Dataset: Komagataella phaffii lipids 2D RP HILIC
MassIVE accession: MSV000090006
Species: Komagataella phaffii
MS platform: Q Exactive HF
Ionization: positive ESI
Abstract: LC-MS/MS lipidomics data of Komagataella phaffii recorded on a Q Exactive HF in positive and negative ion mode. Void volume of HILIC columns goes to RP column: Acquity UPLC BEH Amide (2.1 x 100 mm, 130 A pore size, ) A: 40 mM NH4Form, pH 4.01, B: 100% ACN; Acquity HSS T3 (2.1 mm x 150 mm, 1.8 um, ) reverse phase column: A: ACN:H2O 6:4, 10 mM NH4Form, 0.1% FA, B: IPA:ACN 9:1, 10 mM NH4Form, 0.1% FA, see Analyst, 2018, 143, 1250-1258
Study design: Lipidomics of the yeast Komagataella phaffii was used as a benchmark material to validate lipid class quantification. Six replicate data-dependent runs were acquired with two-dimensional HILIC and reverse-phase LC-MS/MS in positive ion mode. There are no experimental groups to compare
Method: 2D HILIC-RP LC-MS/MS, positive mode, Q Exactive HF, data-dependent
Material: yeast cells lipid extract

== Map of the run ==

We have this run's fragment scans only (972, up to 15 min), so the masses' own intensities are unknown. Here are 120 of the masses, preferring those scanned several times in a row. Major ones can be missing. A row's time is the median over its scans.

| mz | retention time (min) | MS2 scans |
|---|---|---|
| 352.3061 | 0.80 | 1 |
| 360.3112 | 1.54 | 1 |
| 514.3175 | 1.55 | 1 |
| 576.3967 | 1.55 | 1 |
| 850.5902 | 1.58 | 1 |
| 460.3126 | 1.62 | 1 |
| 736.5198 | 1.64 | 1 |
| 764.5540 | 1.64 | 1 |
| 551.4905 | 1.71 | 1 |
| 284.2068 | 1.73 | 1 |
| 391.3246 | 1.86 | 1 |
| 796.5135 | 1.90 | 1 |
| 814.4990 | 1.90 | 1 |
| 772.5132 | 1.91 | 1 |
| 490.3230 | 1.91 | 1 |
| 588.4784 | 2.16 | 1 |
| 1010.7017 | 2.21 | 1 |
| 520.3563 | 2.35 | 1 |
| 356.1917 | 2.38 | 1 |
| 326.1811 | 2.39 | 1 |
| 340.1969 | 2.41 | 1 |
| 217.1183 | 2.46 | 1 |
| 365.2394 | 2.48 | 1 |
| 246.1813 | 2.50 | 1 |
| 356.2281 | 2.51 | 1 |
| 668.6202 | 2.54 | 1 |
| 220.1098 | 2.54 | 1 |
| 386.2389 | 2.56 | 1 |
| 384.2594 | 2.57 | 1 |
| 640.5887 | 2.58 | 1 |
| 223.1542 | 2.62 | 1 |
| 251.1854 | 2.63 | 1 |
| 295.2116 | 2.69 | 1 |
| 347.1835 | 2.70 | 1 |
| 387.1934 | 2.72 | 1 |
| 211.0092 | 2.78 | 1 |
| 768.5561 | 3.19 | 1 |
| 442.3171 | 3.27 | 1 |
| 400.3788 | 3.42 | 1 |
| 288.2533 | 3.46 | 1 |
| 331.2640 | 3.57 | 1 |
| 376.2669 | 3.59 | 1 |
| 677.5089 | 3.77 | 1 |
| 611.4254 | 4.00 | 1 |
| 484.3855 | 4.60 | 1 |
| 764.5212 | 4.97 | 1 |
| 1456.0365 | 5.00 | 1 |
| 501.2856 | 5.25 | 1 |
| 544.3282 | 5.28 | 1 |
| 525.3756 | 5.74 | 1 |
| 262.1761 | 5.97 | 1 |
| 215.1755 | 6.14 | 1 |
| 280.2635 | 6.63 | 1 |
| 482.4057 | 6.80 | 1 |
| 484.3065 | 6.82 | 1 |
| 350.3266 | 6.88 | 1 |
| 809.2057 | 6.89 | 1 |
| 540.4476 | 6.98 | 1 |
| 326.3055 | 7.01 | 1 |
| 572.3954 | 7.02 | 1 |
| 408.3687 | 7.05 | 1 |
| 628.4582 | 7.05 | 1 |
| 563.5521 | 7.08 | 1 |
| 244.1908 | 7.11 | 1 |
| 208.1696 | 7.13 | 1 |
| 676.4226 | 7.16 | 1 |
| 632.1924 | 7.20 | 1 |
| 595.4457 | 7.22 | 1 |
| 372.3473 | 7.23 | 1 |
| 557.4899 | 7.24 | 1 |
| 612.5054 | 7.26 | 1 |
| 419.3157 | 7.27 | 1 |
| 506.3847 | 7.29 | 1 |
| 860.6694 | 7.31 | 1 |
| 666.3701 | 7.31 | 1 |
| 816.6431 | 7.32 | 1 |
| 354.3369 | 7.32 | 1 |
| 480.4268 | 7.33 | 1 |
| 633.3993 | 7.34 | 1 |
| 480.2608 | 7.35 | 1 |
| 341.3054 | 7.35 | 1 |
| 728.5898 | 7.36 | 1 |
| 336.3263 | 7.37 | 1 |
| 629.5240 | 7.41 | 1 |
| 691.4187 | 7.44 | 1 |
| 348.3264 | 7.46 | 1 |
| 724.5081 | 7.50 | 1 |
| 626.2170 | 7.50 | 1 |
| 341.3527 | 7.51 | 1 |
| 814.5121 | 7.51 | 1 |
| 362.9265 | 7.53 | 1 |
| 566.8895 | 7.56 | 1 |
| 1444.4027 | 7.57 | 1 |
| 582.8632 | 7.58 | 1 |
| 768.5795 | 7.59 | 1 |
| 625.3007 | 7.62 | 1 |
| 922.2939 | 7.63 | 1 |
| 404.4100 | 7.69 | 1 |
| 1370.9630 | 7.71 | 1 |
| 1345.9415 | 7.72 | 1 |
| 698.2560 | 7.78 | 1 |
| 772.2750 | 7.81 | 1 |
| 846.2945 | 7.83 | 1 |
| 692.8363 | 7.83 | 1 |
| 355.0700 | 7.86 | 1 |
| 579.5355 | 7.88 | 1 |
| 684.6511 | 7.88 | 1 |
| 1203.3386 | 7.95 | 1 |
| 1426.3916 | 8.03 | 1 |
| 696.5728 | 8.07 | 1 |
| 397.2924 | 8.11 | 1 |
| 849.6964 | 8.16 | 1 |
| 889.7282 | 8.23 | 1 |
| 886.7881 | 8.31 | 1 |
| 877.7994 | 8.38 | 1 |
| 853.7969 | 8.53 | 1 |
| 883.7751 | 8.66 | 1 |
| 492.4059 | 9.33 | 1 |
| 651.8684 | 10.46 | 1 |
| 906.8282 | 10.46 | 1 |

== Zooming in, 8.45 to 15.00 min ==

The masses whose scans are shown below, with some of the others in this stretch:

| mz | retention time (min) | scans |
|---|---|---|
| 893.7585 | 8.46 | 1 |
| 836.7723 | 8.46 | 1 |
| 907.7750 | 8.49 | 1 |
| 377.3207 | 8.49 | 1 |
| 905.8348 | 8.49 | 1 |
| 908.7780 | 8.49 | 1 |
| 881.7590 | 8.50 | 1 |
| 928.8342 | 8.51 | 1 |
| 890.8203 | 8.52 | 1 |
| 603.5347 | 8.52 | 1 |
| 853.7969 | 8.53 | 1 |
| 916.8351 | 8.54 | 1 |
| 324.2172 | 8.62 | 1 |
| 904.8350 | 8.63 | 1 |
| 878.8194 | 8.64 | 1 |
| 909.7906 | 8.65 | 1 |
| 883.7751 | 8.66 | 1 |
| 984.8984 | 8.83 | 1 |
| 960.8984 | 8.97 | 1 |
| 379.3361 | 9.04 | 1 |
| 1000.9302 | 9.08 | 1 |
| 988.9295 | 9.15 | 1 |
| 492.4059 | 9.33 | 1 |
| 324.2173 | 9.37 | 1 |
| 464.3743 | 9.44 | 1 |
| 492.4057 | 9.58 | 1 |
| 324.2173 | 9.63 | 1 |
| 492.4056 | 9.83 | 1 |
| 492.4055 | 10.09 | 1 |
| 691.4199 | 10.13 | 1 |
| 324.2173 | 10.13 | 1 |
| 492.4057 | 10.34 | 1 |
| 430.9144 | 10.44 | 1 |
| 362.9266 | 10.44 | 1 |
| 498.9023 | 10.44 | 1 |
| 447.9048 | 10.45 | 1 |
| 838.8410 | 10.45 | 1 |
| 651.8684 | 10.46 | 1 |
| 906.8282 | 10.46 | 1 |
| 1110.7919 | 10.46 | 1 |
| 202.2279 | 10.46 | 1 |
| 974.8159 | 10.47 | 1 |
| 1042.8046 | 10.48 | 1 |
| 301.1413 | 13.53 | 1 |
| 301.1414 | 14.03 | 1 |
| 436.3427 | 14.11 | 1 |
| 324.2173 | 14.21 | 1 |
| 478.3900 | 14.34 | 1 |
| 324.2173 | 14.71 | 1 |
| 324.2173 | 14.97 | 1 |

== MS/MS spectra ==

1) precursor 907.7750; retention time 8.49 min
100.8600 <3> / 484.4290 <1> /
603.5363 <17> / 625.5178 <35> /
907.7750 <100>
Likely formula C59H102O6 ([M+H]+, ion C59H103O6+). Class: Glycerolipids.
Fragment ions: 907.7750: precursor; 625.5178: C41H69O4+; 603.5363: C39H71O4+

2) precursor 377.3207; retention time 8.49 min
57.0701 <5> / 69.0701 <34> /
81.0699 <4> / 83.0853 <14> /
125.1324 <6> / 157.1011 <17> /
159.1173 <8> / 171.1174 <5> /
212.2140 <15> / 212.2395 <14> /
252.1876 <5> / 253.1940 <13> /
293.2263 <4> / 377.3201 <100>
The ion is C28H41+. Class: Steroids and steroid derivatives.
Fragment ions: 377.3201: precursor; 293.2263: C22H29+ (C6H12 lost); 253.1940: C19H25+; 252.1876: C19H24+•; 171.1174: C13H15+; 159.1173: C12H15+; 157.1011: C12H13+; 125.1324: C9H17+; 83.0853: C6H11+; 81.0699: C6H9+; 69.0701: C5H9+; 57.0701: C4H9+

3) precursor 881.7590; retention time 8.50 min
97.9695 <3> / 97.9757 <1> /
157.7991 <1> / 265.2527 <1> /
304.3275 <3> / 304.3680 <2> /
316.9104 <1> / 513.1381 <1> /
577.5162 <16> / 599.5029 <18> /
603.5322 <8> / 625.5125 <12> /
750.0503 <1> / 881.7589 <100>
Likely formula C55H102O6 ([M+Na]+, ion C55H102NaO6+). Class: Glycerolipids. A better scan would help confirm this.
Fragment ions: 881.7589: precursor; 577.5162: C35H70NaO4+; 265.2527: C18H33O+

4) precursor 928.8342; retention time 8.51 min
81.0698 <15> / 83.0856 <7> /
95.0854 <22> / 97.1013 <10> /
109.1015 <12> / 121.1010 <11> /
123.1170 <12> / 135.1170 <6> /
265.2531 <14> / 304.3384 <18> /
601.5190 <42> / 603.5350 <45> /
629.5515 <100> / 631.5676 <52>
[M+NH4]+ of TG 56:4, C59H106O6 (rule-based lipid annotation).
Fragment ions: 631.5676: C41H75O4+; 629.5515: C41H73O4+; 603.5350: C39H71O4+; 601.5190: C39H69O4+; 265.2531: C18H33O+; 135.1170: C10H15+; 123.1170: C9H15+; 121.1010: C9H13+; 109.1015: C8H13+; 97.1013: C7H13+; 95.0854: C7H11+; 83.0856: C6H11+; 81.0698: C6H9+

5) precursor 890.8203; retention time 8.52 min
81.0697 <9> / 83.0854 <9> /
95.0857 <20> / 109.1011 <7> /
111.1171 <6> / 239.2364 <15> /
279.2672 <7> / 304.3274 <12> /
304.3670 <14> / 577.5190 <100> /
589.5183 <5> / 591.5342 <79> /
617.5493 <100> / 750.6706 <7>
[M+NH4]+ of TG 53:2, C56H104O6 (rule-based lipid annotation).
Fragment ions: 617.5493: C40H73O4+; 591.5342: C38H71O4+; 589.5183: C38H69O4+; 577.5190: C37H69O4+; 279.2672: C19H35O+; 239.2364: C16H31O+; 111.1171: C8H15+; 109.1011: C8H13+; 95.0857: C7H11+; 83.0854: C6H11+; 81.0697: C6H9+

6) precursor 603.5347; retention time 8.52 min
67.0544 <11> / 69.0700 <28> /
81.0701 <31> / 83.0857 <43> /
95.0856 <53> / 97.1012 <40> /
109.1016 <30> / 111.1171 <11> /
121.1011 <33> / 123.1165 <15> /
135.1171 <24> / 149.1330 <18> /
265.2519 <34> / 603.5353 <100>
The ion is C39H71O4+.
Fragment ions: 603.5353: precursor; 265.2519: C18H33O+; 149.1330: C11H17+; 135.1171: C10H15+; 123.1165: C9H15+; 121.1011: C9H13+; 111.1171: C8H15+; 109.1016: C8H13+; 97.1012: C7H13+; 95.0856: C7H11+; 83.0857: C6H11+; 81.0701: C6H9+; 69.0700: C5H9+; 67.0544: C5H7+

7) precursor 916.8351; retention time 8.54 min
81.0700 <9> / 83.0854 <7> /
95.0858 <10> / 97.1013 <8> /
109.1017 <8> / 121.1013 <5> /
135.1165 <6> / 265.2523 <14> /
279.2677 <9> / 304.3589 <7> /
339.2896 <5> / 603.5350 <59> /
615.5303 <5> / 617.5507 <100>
triacylglycerol; TG 55:3; C58H106O6; [M+NH4]+.
Fragment ions: 617.5507: C40H73O4+; 603.5350: C39H71O4+; 339.2896: C21H39O3+; 279.2677: C19H35O+; 265.2523: C18H33O+; 135.1165: C10H15+; 121.1013: C9H13+; 109.1017: C8H13+; 97.1013: C7H13+; 95.0858: C7H11+; 83.0854: C6H11+; 81.0700: C6H9+

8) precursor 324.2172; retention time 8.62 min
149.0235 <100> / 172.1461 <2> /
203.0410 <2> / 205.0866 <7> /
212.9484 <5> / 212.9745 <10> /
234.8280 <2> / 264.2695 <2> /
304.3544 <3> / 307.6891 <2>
The ion is C18H30NO4+.
Fragment ions: 149.0235: C8H5O3+

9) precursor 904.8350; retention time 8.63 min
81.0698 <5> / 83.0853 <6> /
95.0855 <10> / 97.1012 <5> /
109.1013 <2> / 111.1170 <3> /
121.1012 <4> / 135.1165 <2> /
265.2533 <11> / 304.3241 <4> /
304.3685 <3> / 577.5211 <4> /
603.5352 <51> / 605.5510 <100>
triacylglycerol; TG 54:2; C57H106O6; [M+NH4]+.
Fragment ions: 605.5510: C39H73O4+; 603.5352: C39H71O4+; 577.5211: C37H69O4+; 265.2533: C18H33O+; 97.1012: C7H13+; 95.0855: C7H11+; 83.0853: C6H11+; 81.0698: C6H9+

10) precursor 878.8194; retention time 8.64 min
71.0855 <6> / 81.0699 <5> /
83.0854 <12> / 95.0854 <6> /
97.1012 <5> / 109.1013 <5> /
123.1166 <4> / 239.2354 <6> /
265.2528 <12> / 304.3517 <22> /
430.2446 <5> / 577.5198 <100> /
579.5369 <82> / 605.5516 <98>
[M+NH4]+ of TG 52:1, C55H104O6 (rule-based lipid annotation).
Fragment ions: 605.5516: C39H73O4+; 579.5369: C37H71O4+; 577.5198: C37H69O4+; 265.2528: C18H33O+; 123.1166: C9H15+; 109.1013: C8H13+; 97.1012: C7H13+; 95.0854: C7H11+; 83.0854: C6H11+; 81.0699: C6H9+; 71.0855: C5H11+

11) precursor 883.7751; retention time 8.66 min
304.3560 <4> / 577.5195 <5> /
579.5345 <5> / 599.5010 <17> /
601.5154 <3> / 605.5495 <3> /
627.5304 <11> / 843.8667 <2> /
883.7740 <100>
Comes out with scan 10, and the two masses fit one molecule, C55H104O6, as [M+NH4]+ there and [M+Na]+ here. So this ion is probably C55H104NaO6+.
Fragment ions: 883.7740: precursor; 627.5304: C39H72NaO4+; 601.5154: C37H70NaO4+; 599.5010: C37H68NaO4+

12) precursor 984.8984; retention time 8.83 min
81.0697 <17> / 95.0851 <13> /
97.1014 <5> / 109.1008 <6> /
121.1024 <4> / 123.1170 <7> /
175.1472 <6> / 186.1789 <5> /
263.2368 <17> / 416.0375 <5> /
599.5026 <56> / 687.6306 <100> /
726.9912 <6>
triacylglycerol; TG 60:4; C63H114O6; [M+NH4]+.
Fragment ions: 687.6306: C45H83O4+; 599.5026: C39H67O4+; 263.2368: C18H31O+; 123.1170: C9H15+; 109.1008: C8H13+; 97.1014: C7H13+; 95.0851: C7H11+; 81.0697: C6H9+

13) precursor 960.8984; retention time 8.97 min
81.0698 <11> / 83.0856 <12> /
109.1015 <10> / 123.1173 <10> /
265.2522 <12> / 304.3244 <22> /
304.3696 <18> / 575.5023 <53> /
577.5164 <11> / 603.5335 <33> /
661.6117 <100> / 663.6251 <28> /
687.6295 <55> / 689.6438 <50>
[M+NH4]+ of TG 58:2, C61H114O6 (rule-based lipid annotation).
Fragment ions: 689.6438: C45H85O4+; 687.6295: C45H83O4+; 661.6117: C43H81O4+; 603.5335: C39H71O4+; 577.5164: C37H69O4+; 575.5023: C37H67O4+; 265.2522: C18H33O+; 123.1173: C9H15+; 109.1015: C8H13+; 83.0856: C6H11+; 81.0698: C6H9+

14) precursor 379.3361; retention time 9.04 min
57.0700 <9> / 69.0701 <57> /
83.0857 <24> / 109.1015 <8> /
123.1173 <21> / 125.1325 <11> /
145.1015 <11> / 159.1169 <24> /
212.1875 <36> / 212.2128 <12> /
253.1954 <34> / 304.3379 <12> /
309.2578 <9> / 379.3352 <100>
The ion is C28H43+. Class: Steroids and steroid derivatives.
Fragment ions: 379.3352: precursor; 309.2578: C23H33+ (C5H10 lost); 253.1954: C19H25+; 159.1169: C12H15+; 145.1015: C11H13+; 125.1325: C9H17+; 123.1173: C9H15+; 109.1015: C8H13+; 83.0857: C6H11+; 69.0701: C5H9+; 57.0700: C4H9+

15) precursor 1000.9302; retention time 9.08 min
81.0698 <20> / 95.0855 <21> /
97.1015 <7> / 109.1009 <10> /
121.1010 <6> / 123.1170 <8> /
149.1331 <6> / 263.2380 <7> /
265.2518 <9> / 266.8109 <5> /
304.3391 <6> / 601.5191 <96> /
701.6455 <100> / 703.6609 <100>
Lipid: TG 61:3 (C64H118O6, [M+NH4]+).
Fragment ions: 703.6609: C46H87O4+; 701.6455: C46H85O4+; 601.5191: C39H69O4+; 265.2518: C18H33O+; 263.2380: C18H31O+; 149.1331: C11H17+; 123.1170: C9H15+; 121.1010: C9H13+; 109.1009: C8H13+; 97.1015: C7H13+; 95.0855: C7H11+; 81.0698: C6H9+

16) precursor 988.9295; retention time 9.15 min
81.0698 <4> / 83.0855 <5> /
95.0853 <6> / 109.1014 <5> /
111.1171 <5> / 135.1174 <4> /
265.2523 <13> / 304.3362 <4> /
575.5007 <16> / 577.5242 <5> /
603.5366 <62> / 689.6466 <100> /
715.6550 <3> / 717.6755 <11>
Lipid: TG 60:2 (C63H118O6, [M+NH4]+).
Fragment ions: 717.6755: C47H89O4+; 689.6466: C45H85O4+; 603.5366: C39H71O4+; 575.5007: C37H67O4+; 265.2523: C18H33O+; 135.1174: C10H15+; 111.1171: C8H15+; 109.1014: C8H13+; 95.0853: C7H11+; 83.0855: C6H11+; 81.0698: C6H9+

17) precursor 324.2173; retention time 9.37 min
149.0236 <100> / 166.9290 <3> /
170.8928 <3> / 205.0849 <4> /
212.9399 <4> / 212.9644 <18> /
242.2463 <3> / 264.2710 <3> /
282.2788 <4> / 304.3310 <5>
The ion is C18H30NO4+.
Fragment ions: 149.0236: C8H5O3+

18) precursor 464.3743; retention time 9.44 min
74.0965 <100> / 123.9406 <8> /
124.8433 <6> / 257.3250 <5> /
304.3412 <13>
The ion is C28H50NO4+. Class: Steroids and steroid derivatives.
Fragment ions: 74.0965: C4H12N+

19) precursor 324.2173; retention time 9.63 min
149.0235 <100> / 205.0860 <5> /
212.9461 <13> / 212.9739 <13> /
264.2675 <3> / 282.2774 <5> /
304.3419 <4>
The ion is C18H30NO4+.
Fragment ions: 149.0235: C8H5O3+

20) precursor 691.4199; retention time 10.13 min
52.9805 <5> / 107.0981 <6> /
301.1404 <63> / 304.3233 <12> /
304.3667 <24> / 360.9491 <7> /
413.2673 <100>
Best ion formula, uncertain: C40H60NaO8+.
Fragment ions: 301.1404: C16H22NaO4+

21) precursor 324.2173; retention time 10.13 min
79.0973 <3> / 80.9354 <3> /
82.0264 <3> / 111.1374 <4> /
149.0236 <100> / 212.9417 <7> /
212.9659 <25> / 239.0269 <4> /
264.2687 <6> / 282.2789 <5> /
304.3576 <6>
The ion is C18H30NO4+. Class: Benzene and substituted derivatives.
Fragment ions: 149.0236: C8H5O3+

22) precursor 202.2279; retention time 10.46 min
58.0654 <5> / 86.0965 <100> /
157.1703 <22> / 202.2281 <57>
The ion is C11H28N3+. Class: Organonitrogen compounds.
Fragment ions: 202.2281: precursor; 157.1703: C9H21N2+ (C2H7N lost); 86.0965: C5H12N+; 58.0654: C3H8N+
Ranked candidates for C11H27N3 [M+H]+: 2,6,10-Trimethyl-2,6,10-triazaundecane, CN(C)CCCN(C)CCCN(C)C 0.37; none of these 0.63

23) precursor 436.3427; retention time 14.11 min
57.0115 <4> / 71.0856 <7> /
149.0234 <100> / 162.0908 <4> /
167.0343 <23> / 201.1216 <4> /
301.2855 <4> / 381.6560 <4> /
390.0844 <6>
Likely formula C26H42O4 ([M+NH4]+, ion C26H46NO4+).
Fragment ions: 167.0343: C8H7O4+; 149.0234: C8H5O3+; 71.0856: C5H11+
Ranked candidates for C26H42O4 [M+NH4]+: Dinonyl phthalate, CCCCCCCCCOC(=O)c1ccccc1C(=O)OCCCCCCCCC 0.11; Octyl decyl phthalate, CCCCCCCCCCOC(=O)c1ccccc1C(=O)OCCCCCCCC 0.05; 1-O-heptyl 2-O-undecyl benzene-1,2-dicarboxylate, CCCCCCCCCCCOC(=O)c1ccccc1C(=O)OCCCCCCC 0.04; bis(2-ethylheptyl) benzene-1,2-dicarboxylate, CCCCCC(CC)COC(=O)c1ccccc1C(=O)OCC(CC)CCCCC 0.03; none of these 0.77

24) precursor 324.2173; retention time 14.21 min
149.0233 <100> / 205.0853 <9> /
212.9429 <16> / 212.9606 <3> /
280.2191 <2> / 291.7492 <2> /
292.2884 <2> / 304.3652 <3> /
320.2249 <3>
The ion is C18H30NO4+. Class: Benzene and substituted derivatives.
Fragment ions: 149.0233: C8H5O3+

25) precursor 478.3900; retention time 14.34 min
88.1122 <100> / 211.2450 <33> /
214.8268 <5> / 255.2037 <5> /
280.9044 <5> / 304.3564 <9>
Best ion formula, uncertain: C29H52NO4+. Class: Steroids and steroid derivatives.
Fragment ions: 88.1122: C5H14N+

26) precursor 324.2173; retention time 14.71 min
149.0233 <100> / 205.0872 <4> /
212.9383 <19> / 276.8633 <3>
The ion is C18H30NO4+. Class: Benzene and substituted derivatives.
Fragment ions: 149.0233: C8H5O3+

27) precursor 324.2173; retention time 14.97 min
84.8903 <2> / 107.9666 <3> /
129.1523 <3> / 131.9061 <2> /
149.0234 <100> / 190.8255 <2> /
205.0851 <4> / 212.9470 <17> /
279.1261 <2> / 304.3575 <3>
The ion is C18H30NO4+. Class: Benzene and substituted derivatives.
Fragment ions: 149.0234: C8H5O3+

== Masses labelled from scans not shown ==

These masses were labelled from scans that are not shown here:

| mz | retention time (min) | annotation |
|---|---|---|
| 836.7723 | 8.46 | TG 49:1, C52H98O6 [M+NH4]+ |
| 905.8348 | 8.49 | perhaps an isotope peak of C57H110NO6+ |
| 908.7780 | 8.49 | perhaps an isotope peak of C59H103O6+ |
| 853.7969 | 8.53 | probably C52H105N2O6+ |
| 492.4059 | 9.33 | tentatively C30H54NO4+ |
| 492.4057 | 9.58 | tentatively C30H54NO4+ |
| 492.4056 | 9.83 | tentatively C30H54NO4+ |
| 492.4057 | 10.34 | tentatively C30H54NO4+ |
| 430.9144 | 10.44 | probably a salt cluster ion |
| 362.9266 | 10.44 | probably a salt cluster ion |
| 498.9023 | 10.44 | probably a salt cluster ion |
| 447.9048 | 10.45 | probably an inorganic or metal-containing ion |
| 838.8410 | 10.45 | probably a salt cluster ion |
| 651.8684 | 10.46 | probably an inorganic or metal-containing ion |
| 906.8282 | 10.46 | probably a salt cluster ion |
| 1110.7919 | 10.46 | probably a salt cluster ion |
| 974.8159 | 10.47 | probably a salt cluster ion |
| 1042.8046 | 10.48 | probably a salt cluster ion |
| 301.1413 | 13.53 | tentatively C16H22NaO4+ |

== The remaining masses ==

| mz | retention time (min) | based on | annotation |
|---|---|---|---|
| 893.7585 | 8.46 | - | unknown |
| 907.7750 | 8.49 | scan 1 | probably C59H102O6 [M+H]+ |
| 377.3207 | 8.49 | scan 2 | C28H41+ |
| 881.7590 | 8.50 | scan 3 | probably C55H102O6 [M+Na]+ |
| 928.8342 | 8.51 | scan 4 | TG 56:4, C59H106O6 [M+NH4]+ |
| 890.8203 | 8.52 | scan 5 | TG 53:2, C56H104O6 [M+NH4]+ |
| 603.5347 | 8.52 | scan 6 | C39H71O4+ |
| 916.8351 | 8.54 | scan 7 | TG 55:3, C58H106O6 [M+NH4]+ |
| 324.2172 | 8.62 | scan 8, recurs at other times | C18H30NO4+ (perhaps background, or a peak's tail) |
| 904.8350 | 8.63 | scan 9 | TG 54:2, C57H106O6 [M+NH4]+ |
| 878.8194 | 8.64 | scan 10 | TG 52:1, C55H104O6 [M+NH4]+ |
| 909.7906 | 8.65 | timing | probably [M+Na]+ of the molecule that gives 904.8350 (TG 54:2) |
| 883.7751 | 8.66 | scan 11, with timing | probably [M+Na]+ of the molecule that gives 878.8194 (TG 52:1) |
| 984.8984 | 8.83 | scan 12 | TG 60:4, C63H114O6 [M+NH4]+ |
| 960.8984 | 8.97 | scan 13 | TG 58:2, C61H114O6 [M+NH4]+ |
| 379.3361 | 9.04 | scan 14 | C28H43+ |
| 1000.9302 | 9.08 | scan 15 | TG 61:3, C64H118O6 [M+NH4]+ |
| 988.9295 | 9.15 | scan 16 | TG 60:2, C63H118O6 [M+NH4]+ |
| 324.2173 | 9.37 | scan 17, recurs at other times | C18H30NO4+ (perhaps background, or a peak's tail) |
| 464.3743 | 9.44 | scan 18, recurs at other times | C28H50NO4+ (perhaps background, or a peak's tail) |
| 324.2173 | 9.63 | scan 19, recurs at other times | C18H30NO4+ (perhaps background, or a peak's tail) |
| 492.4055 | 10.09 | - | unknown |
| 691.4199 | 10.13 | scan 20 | tentatively C40H60NaO8+ |
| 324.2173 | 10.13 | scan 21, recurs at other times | C18H30NO4+ (perhaps background, or a peak's tail) |
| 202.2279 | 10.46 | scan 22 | C11H28N3+ |
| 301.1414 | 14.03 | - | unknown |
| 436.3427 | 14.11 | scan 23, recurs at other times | probably C26H42O4 [M+NH4]+ (perhaps background, or a peak's tail) |
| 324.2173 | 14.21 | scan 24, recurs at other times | C18H30NO4+ (perhaps background, or a peak's tail) |
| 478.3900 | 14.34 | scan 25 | tentatively C29H52NO4+ |
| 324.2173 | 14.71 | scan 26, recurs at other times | C18H30NO4+ (perhaps background, or a peak's tail) |
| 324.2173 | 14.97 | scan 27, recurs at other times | C18H30NO4+ (perhaps background, or a peak's tail) |

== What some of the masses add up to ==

- At 8.63 min, 2 masses probably come from one molecule, TG 54:2 (C57H106O6): 904.8350 [M+NH4]+ and 909.7906 [M+Na]+.
- At 8.64 min, 2 masses probably come from one molecule, TG 52:1 (C55H104O6): 878.8194 [M+NH4]+ and 883.7751 [M+Na]+.